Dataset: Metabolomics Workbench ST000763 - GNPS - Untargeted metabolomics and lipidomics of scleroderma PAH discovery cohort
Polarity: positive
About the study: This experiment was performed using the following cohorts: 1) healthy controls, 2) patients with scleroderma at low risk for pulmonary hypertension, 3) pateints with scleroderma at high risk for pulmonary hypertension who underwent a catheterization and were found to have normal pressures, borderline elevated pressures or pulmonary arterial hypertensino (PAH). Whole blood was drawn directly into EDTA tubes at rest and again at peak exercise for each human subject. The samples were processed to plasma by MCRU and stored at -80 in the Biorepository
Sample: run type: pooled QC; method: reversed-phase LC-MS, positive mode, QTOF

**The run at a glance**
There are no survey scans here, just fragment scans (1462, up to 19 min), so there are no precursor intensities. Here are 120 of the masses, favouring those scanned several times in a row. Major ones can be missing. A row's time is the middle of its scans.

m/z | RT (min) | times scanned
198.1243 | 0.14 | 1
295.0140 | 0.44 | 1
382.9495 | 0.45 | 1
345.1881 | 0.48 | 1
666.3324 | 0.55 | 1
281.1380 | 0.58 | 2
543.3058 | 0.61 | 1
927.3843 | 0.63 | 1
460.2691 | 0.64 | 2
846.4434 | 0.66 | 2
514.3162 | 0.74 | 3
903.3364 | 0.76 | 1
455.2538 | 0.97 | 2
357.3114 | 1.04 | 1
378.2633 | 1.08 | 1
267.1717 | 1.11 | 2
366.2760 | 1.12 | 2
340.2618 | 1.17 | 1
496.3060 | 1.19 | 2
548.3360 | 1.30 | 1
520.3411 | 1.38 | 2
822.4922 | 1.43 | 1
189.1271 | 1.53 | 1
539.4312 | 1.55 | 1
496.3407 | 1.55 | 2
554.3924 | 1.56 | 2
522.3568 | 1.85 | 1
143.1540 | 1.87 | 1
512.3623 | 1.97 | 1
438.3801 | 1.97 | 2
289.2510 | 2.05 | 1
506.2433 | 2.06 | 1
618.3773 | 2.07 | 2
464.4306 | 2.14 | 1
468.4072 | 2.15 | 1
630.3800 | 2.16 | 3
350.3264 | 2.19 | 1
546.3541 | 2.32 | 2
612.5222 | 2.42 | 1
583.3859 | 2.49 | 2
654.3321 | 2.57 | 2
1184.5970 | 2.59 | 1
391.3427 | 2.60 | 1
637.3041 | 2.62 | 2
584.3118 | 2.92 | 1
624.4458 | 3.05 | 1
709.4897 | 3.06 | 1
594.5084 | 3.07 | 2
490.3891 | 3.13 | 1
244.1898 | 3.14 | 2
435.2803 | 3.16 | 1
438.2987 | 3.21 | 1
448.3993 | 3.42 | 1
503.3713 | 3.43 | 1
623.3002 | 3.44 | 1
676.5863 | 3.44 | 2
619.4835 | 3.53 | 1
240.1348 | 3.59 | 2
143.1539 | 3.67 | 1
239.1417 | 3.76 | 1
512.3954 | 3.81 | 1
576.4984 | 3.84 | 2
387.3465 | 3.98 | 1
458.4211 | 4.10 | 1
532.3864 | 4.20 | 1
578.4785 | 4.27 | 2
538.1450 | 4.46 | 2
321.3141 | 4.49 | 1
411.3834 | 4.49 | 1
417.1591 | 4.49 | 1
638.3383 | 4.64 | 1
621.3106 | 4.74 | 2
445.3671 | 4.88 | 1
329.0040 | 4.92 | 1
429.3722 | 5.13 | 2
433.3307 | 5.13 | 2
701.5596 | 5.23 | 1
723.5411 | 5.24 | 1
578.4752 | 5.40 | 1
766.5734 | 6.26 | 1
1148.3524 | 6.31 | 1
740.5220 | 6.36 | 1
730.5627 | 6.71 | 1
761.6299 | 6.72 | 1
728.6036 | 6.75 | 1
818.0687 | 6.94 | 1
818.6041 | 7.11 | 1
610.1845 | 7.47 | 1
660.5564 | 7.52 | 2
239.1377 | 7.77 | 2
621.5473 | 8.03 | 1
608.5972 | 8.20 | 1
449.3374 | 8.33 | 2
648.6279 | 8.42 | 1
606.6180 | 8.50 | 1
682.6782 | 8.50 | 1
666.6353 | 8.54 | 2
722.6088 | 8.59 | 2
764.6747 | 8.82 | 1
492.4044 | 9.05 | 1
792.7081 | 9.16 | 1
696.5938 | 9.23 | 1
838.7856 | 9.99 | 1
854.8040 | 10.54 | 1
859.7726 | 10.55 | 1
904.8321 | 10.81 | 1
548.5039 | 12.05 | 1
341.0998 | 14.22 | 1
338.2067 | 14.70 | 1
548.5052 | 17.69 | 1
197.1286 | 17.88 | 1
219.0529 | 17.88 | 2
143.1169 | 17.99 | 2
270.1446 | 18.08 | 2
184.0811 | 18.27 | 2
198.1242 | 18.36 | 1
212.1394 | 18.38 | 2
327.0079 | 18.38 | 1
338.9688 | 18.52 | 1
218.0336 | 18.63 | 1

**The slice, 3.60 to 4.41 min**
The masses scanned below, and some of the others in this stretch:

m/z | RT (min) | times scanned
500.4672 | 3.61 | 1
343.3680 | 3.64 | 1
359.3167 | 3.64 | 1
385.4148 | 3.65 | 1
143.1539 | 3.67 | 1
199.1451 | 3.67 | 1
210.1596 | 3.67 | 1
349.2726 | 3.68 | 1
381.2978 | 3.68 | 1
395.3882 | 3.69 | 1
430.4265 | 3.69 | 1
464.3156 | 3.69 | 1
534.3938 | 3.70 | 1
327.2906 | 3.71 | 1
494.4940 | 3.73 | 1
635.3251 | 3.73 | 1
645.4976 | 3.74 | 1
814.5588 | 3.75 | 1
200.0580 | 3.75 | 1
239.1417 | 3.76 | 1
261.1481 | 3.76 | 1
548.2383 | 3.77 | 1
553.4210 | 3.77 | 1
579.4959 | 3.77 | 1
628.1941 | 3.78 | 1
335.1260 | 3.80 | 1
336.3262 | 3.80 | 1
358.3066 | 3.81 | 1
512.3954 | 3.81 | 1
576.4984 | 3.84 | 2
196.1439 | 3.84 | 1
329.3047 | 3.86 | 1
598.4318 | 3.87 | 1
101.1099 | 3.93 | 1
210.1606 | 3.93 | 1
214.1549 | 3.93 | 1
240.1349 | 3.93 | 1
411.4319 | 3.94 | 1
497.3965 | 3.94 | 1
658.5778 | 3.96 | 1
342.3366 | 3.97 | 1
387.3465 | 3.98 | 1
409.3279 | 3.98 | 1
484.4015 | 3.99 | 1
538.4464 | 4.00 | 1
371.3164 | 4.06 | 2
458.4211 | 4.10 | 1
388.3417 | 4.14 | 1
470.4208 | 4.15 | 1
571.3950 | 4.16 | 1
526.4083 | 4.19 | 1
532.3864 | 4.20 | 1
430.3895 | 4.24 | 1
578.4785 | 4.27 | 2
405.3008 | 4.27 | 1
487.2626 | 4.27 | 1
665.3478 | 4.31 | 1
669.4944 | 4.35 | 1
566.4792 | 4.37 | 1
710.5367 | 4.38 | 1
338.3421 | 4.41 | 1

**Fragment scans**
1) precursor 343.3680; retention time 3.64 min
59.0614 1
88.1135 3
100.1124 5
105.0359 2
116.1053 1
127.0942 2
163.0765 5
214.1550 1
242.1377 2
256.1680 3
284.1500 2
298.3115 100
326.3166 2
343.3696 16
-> Losses from the precursor: C2H7N to 298.3115. Formula candidates: C21H47N2O+, score 0.52. The first would be C21H46N2O as [M+H]+. Under C21H47N2O+: assigned ions: 298.3115 C19H40NO+, 100.1124 C6H14N+.

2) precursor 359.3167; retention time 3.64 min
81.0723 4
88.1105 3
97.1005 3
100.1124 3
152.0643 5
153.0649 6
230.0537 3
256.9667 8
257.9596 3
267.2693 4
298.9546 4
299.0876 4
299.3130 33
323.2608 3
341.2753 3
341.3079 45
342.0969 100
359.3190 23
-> Composition C21H43O4+; not identified further. This scan alone may not settle the call.

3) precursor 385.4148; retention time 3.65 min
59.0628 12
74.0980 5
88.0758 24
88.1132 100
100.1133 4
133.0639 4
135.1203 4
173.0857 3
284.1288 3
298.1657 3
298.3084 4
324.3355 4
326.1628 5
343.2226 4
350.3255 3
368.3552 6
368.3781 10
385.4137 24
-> Small ions: 88.1132 C5H14N+, 88.0758 C4H10NO+. Formula candidates: C24H53N2O+, score 0.14.

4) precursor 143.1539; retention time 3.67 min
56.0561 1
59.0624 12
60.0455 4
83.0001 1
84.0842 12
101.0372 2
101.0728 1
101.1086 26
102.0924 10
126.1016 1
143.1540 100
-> Ion formula probably C8H19N2+. Another ion of the same compound would help confirm this.

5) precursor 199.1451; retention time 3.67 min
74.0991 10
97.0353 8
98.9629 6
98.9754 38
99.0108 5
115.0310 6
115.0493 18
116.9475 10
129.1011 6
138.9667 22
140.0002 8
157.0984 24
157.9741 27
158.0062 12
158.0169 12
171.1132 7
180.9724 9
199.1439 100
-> Losses from the precursor: C2H4 to 171.1132, C3H6 to 157.0984.

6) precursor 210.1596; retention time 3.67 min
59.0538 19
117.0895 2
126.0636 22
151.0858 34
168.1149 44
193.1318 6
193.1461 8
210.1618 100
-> Ion formula probably C11H20N3O+. This scan alone may not settle the call.

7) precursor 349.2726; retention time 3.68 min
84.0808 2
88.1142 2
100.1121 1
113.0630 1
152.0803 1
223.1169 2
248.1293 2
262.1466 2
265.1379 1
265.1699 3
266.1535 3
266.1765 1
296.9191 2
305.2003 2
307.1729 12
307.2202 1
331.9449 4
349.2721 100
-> Small ions: 100.1121 C6H14N+, 84.0808 C5H10N+.

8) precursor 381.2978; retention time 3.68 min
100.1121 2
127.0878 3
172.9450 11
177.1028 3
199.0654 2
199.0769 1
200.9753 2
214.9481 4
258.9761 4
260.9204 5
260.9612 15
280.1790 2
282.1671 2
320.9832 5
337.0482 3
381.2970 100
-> Composition C21H42NaO4+; not identified further. Another ion of the same compound would help confirm this.

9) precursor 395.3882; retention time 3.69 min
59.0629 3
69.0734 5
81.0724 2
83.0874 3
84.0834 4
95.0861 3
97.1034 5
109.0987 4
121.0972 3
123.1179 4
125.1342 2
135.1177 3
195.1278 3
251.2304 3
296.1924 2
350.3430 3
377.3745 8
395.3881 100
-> Ion formula probably C26H51O2+.

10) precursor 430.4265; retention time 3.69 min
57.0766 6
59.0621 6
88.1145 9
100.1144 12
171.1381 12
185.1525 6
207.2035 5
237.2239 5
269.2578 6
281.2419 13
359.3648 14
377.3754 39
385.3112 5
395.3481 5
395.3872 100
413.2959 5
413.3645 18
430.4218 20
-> Likely formula C26H52O3 ([M+NH4]+, ion C26H56NO3+). This scan alone may not settle the call. Estimated probability 0.87.
Annotated peaks:
430.4218: precursor
395.3872: C26H51O2+ (H2O + NH3 lost)
171.1381: C10H19O2+
Candidates for C26H52O3 [M+NH4]+, with the chance of each:
18-hydroxyhexacosanoic acid, CCCCCCCCC(O)CCCCCCCCCCCCCCCCC(=O)O, p=5%
17-hydroxyhexacosanoic acid, CCCCCCCCCC(O)CCCCCCCCCCCCCCCC(=O)O, p=4%
16-hydroxyhexacosanoic acid, CCCCCCCCCCC(O)CCCCCCCCCCCCCCC(=O)O, p=4%
20-hydroxyhexacosanoic acid, CCCCCCC(O)CCCCCCCCCCCCCCCCCCC(=O)O, p=4%
9-hydroxyhexacosanoic acid, CCCCCCCCCCCCCCCCCC(O)CCCCCCCC(=O)O, p=4%
none of these, p=79%

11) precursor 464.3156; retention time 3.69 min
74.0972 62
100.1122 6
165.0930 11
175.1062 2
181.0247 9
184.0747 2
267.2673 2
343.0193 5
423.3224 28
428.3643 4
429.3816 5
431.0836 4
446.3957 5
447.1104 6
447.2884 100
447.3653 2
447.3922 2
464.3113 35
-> Losses from the precursor: NH3 to 447.2884. Small ions: 100.1122 C6H14N+, 74.0972 C4H12N+.

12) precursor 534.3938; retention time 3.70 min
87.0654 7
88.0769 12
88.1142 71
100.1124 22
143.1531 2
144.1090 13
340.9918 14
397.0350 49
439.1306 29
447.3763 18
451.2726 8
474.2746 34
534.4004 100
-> Ion formula probably C26H57NNaO8+. Another ion of the same compound would help confirm this.

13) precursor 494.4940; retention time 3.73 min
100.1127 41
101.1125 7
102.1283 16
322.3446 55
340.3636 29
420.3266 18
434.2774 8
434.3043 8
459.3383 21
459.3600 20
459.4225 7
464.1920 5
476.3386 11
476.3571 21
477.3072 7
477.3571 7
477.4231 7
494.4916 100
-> Ion formula probably C32H64NO2+. This scan alone may not settle the call.

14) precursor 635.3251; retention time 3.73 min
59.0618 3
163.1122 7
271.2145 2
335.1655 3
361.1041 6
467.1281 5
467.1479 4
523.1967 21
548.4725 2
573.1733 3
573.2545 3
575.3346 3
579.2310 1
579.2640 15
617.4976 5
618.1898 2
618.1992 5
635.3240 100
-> Losses from the precursor: C4H8 to 579.2640. Small ions: 163.1122 C11H15O+.

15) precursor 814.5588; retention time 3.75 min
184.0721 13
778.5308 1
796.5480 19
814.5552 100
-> Ion formula probably C44H81NO10P+. Estimated probability 0.83.
Annotated peaks:
814.5552: precursor
796.5480: C44H79NO9P+ (H2O lost)

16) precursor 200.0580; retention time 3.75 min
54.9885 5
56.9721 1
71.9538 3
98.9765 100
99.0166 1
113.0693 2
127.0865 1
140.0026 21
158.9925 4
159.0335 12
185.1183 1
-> Likely calcium adduct ion: CaC7H14NO3+. Estimated probability 0.58.

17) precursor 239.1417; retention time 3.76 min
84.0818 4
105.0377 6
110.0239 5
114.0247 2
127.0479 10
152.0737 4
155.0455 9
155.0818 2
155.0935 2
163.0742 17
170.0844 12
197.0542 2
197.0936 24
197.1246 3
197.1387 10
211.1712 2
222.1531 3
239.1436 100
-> Small ions: 84.0818 C5H10N+.

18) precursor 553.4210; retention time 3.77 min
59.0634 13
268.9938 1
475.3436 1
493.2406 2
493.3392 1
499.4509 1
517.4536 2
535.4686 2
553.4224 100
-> Ion formula probably C31H57N2O6+. Another ion of the same compound would help confirm this.

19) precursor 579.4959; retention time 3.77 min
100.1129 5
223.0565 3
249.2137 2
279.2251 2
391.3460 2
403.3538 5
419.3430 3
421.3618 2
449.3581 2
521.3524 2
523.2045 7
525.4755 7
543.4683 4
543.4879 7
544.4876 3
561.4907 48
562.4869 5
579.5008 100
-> Likely formula C36H66O5 ([M+H]+, ion C36H67O5+). This scan alone may not settle the call. Estimated probability 0.72.
Annotated peaks:
579.5008: precursor
561.4907: C36H65O4+ (H2O lost)

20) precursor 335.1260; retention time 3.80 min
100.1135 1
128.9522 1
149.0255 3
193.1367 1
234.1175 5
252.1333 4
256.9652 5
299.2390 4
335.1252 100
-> Composition C19H20NaO4+; not identified further. Another ion of the same compound would help confirm this.

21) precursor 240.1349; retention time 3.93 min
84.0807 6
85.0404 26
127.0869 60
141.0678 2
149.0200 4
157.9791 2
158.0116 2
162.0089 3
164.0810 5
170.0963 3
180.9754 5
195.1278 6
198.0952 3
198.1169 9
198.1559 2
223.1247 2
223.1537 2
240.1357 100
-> Small ions: 85.0404 C3H5N2O+, 84.0807 C5H10N+.

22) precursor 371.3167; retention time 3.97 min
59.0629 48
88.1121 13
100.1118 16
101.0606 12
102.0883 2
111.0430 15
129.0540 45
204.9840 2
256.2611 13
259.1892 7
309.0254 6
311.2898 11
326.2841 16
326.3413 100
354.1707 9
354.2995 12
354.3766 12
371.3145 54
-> Composition C22H43O4+; not identified further. This scan alone may not settle the call.

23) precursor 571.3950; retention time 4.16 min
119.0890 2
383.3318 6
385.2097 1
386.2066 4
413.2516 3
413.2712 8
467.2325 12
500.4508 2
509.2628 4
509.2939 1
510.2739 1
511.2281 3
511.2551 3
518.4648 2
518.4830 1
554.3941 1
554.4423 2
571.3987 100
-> Ion formula probably C33H56NaO6+. Another ion of the same compound would help confirm this.

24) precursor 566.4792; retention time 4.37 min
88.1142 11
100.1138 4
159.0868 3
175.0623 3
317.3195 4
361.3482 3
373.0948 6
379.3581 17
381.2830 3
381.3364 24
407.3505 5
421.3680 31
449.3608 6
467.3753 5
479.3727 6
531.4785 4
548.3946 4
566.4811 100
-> Ion formula probably C34H64NO5+. Estimated probability 0.56.
Annotated peaks:
566.4811: precursor
479.3727: C29H51O5+ (C5H13N lost)
467.3753: C28H51O5+ (C6H13N lost)
449.3608: C28H49O4+
421.3680: C27H49O3+
407.3505: C26H47O3+
381.3364: C24H45O3+
379.3581: C25H47O2+
361.3482: C25H45O+
317.3195: C23H41+
175.0623: C10H9NO2+•

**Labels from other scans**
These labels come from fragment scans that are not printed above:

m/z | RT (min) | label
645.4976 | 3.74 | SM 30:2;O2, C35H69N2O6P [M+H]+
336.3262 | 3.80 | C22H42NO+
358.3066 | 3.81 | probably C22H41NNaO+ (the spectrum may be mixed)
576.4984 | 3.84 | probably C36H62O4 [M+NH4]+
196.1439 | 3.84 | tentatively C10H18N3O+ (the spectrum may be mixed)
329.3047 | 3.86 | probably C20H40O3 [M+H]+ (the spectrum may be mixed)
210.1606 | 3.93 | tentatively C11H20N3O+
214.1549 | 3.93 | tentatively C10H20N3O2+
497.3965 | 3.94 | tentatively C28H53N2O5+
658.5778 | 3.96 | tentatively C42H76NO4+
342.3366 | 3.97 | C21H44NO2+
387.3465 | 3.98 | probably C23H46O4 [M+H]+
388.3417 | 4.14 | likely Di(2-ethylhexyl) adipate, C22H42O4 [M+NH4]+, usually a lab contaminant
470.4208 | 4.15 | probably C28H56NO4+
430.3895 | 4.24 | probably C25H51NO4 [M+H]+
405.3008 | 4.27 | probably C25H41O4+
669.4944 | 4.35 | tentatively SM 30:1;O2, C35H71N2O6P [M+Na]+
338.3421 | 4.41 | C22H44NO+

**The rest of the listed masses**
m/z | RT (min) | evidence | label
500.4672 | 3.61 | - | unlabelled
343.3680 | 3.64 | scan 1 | unlabelled
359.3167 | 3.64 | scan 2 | probably C21H43O4+
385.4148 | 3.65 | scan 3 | unlabelled
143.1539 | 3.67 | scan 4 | tentatively C8H19N2+
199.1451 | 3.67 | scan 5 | unlabelled
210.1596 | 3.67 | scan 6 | tentatively C11H20N3O+
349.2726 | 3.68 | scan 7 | unlabelled
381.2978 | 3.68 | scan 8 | probably C21H42NaO4+
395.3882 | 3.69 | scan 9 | tentatively C26H51O2+
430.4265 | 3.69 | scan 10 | probably C26H52O3 [M+NH4]+
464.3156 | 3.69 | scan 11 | unlabelled
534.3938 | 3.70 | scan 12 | tentatively C26H57NNaO8+
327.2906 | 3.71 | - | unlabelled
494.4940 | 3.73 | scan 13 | tentatively C32H64NO2+
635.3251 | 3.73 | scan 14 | unlabelled
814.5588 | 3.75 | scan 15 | tentatively C44H81NO10P+
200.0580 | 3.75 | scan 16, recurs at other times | probably a calcium adduct ion (perhaps background, or a peak's tail)
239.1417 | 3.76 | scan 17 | unlabelled
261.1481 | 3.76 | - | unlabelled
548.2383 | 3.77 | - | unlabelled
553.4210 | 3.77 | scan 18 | tentatively C31H57N2O6+
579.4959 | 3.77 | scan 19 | probably C36H66O5 [M+H]+
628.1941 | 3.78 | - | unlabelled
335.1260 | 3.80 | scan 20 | probably C19H20NaO4+
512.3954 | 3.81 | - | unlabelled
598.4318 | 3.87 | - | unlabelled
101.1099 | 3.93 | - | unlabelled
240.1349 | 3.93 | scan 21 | unlabelled
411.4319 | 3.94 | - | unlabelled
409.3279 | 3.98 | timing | probably [M+Na]+ of the molecule that gives 387.3465 (C23H46O4)
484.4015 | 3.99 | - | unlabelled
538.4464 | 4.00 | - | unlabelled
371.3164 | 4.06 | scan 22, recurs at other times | probably C22H43O4+ (perhaps background, or a peak's tail)
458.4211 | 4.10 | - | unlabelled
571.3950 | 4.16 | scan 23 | tentatively C33H56NaO6+
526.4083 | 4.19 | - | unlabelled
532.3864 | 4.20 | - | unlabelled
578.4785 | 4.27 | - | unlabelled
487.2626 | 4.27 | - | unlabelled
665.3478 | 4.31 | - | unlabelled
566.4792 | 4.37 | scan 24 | tentatively C34H64NO5+
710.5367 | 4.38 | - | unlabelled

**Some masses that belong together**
- At 3.98 min, 2 masses probably come from one molecule, C23H46O4: 387.3465 [M+H]+ and 409.3279 [M+Na]+.